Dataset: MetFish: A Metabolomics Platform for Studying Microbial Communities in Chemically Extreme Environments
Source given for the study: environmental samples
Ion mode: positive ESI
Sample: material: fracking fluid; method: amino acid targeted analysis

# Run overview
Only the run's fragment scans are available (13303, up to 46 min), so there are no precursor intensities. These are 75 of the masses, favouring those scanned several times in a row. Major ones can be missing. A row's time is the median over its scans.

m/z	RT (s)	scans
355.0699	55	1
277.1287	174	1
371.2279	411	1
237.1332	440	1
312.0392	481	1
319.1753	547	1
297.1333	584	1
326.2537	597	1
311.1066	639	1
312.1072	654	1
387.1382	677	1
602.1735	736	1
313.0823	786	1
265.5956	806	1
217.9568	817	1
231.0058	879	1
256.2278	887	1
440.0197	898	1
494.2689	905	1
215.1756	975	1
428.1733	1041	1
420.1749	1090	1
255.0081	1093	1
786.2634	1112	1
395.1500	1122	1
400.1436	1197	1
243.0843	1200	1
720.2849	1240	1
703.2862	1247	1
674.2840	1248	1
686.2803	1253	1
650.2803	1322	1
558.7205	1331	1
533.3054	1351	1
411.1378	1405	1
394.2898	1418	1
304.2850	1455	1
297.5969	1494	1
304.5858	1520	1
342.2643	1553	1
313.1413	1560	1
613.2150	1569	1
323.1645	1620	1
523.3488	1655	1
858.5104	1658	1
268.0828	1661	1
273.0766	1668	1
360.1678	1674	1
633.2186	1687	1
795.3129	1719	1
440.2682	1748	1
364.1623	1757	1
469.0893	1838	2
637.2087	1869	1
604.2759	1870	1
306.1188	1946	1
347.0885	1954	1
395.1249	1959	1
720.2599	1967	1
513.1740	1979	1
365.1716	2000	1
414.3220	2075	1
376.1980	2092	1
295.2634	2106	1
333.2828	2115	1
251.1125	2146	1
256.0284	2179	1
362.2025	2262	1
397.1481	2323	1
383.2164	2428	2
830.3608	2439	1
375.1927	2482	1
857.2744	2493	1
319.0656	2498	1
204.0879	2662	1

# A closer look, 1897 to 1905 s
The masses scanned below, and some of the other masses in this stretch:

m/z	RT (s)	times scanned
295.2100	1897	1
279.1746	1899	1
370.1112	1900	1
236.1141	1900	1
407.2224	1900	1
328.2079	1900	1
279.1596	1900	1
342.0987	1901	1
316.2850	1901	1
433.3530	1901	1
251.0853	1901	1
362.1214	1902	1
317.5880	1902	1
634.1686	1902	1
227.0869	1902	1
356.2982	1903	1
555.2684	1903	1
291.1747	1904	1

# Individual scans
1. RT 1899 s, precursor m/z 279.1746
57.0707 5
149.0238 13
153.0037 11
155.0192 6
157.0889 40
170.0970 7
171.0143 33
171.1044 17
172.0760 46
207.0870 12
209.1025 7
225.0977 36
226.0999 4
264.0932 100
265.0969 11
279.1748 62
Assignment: Low-mass fragments fit 57.0707 C4H9+.

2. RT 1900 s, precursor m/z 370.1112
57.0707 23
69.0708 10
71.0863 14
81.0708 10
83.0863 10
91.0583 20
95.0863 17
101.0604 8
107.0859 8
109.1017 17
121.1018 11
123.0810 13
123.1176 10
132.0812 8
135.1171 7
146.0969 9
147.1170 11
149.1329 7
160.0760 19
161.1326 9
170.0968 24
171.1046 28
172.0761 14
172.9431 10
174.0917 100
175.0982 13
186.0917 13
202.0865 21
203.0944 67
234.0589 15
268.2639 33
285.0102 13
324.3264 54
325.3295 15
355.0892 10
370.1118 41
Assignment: Tentative composition C20H20NO4S+.
Peak assignments:
57.0707 C4H9+
69.0708 C5H9+
71.0863 C5H11+
81.0708 C6H9+
83.0863 C6H11+
91.0583 C4H11S+
95.0863 C7H11+
101.0604 C5H9O2+
107.0859 C8H11+
109.1017 C8H13+
121.1018 C9H13+
123.0810 C8H11O+
132.0812 C9H10N+
135.1171 C10H15+
146.0969 C10H12N+
147.1170 C11H15+
160.0760 C10H10NO+
172.0761 C11H10NO+
186.0917 C12H12NO+
202.0865 C12H12NO2+
203.0944 C12H13NO2+•
234.0589 C12H12NO2S+
370.1118 precursor

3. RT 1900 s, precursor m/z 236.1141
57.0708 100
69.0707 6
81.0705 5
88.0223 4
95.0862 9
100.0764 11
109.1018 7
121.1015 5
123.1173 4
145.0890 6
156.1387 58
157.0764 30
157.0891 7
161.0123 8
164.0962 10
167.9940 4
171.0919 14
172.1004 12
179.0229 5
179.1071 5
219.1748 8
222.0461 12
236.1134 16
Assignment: Low-mass fragments fit 100.0764 C5H10NO+, 69.0707 C5H9+, 57.0708 C4H9+.

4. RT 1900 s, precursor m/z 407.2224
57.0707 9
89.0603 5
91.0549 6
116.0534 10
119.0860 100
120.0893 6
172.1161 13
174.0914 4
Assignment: Low-mass fragments fit 119.0860 C9H11+, 91.0549 C7H7+, 57.0707 C4H9+.

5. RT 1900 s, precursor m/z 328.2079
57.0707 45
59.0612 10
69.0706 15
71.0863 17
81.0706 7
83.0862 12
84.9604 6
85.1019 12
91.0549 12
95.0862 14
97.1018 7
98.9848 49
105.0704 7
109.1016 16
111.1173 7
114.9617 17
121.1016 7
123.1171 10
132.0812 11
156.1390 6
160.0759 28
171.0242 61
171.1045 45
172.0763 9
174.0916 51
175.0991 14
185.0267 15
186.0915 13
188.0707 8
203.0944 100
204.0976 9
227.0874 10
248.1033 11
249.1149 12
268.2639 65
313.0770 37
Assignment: Low-mass fragments fit 156.1390 C9H18NO+, 132.0812 C9H10N+, 123.1171 C9H15+, 121.1016 C9H13+, 111.1173 C8H15+, 109.1016 C8H13+, 105.0704 C8H9+, 97.1018 C7H13+, 95.0862 C7H11+, 91.0549 C7H7+, 85.1019 C6H13+, 83.0862 C6H11+, 81.0706 C6H9+, 71.0863 C5H11+, 69.0706 C5H9+, 59.0612 C2H7N2+, 57.0707 C4H9+.

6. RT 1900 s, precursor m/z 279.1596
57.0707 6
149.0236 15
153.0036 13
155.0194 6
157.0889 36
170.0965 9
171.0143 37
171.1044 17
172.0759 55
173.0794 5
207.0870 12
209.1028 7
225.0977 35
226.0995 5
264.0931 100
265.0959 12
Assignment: Ion C16H23O4+, likely [M+H]+ of C16H22O4; structure open.

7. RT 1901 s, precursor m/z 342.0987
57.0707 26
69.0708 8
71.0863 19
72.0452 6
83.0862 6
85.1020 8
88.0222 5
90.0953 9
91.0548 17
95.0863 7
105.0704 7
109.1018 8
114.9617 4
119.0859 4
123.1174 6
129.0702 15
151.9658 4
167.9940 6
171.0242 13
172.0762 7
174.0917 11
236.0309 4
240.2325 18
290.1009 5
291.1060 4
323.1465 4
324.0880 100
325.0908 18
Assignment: Tentative formulas, best first: C18H16NO6+ 0.78; C13H21NNaO6S+ 0.17. If right, neutral C18H15NO6, [M+H]+. Under C18H16NO6+: assigned product ions: 324.0880 C18H14NO5+, 172.0762 C11H10NO+, 129.0702 C10H9+, 119.0859 C9H11+, 105.0704 C8H9+, 91.0548 C7H7+, 72.0452 C3H6NO+, 69.0708 C5H9+, 57.0707 C4H9+.

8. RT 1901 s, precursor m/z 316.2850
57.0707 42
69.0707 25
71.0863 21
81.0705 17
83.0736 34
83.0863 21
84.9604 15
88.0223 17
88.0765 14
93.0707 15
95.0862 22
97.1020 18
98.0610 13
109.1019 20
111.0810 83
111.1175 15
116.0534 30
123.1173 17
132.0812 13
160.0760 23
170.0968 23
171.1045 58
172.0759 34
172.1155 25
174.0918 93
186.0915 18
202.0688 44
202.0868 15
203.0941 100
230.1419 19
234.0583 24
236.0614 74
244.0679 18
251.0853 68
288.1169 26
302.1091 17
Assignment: Tentative composition C18H38NO3+.

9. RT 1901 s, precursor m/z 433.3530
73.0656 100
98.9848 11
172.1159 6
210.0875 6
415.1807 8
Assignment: Tentative composition C24H49O6+.
Peak assignments:
73.0656 C4H9O+

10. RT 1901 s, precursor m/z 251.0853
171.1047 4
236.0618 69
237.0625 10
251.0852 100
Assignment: Composition C12H15N2O2S+; not identified further. Likely class: Naphthalenes.
Peak assignments:
236.0618 C11H12N2O2S+•
251.0852 precursor

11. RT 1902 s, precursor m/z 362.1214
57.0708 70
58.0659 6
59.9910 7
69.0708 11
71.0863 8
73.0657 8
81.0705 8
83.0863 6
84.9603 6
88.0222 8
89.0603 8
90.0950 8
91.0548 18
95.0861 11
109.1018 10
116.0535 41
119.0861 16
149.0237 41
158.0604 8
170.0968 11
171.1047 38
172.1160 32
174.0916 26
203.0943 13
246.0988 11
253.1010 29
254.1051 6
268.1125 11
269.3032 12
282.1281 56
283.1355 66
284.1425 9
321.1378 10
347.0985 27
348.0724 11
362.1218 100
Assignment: Low-mass fragments fit 119.0861 C9H11+, 109.1018 C8H13+, 95.0861 C7H11+, 91.0548 C7H7+, 89.0603 C4H9O2+, 83.0863 C6H11+, 81.0705 C6H9+, 73.0657 C4H9O+, 71.0863 C5H11+, 69.0708 C5H9+, 58.0659 C3H8N+, 57.0708 C4H9+.

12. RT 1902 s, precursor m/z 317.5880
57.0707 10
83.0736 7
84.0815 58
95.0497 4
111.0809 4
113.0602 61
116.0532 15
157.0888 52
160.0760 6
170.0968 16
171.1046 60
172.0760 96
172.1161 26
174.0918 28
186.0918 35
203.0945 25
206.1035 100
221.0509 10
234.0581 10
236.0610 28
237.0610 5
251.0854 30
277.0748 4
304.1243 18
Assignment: Low-mass fragments fit 113.0602 C6H9O2+, 84.0815 C5H10N+, 57.0707 C4H9+.

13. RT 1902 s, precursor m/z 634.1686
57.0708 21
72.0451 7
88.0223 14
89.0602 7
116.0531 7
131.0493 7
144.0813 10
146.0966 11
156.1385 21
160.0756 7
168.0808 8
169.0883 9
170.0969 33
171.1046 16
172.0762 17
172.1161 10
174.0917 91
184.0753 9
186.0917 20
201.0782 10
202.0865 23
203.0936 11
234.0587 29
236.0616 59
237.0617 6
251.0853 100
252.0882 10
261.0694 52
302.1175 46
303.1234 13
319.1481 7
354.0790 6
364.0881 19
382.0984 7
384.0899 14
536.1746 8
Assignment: Low-mass fragments fit 146.0966 C10H12N+, 144.0813 C10H10N+, 89.0602 C4H9O2+, 72.0451 C3H6NO+, 57.0708 C4H9+.

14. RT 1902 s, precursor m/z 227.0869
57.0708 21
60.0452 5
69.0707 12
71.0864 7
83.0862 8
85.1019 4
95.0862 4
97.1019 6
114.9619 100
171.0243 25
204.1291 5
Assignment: Tentative composition C8H20O3PS+.
Possible structures for C8H19O3PS [M+H]+ (probability):
38% CCCCOP(O)(=S)OCCCC
5% CC(C)COP(O)(=S)OCC(C)C
57% none of these
Peak assignments:
57.0708 C4H9+
69.0707 C5H9+
71.0864 C5H11+
83.0862 C6H11+
85.1019 C6H13+
95.0862 C7H11+
97.1019 C7H13+
114.9619 H4O3PS+
171.0243 C4H12O3PS+

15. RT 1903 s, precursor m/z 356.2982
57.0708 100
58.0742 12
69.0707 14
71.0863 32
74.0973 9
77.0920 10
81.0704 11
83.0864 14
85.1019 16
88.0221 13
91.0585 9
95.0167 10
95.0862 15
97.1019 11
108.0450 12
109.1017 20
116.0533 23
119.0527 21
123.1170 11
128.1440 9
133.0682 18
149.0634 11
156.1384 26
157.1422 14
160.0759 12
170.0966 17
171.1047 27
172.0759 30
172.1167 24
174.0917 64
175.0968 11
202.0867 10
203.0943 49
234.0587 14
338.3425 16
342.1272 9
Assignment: Low-mass fragments fit 128.1440 C8H18N+, 123.1170 C9H15+, 109.1017 C8H13+, 108.0450 C6H6NO+, 97.1019 C7H13+, 95.0862 C7H11+, 85.1019 C6H13+, 83.0864 C6H11+, 81.0704 C6H9+, 74.0973 C4H12N+, 71.0863 C5H11+, 69.0707 C5H9+, 57.0708 C4H9+.

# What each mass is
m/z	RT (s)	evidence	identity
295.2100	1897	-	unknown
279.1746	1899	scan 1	unknown
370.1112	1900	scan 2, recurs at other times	tentatively C20H20NO4S+ (perhaps background, or a peak's tail)
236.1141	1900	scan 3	unknown
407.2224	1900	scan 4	unknown
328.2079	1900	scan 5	unknown
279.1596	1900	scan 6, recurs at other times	probably C16H22O4 [M+H]+ (perhaps background, or a peak's tail)
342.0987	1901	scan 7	unknown
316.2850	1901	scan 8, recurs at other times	tentatively C18H38NO3+ (perhaps background, or a peak's tail)
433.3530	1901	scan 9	tentatively C24H49O6+
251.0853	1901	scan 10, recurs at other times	C12H15N2O2S+ (perhaps background, or a peak's tail)
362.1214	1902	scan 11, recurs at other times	unknown (perhaps background, or a peak's tail)
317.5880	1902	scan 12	unknown
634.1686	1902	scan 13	unknown
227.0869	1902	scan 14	tentatively C8H20O3PS+
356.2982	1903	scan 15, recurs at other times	unknown (perhaps background, or a peak's tail)
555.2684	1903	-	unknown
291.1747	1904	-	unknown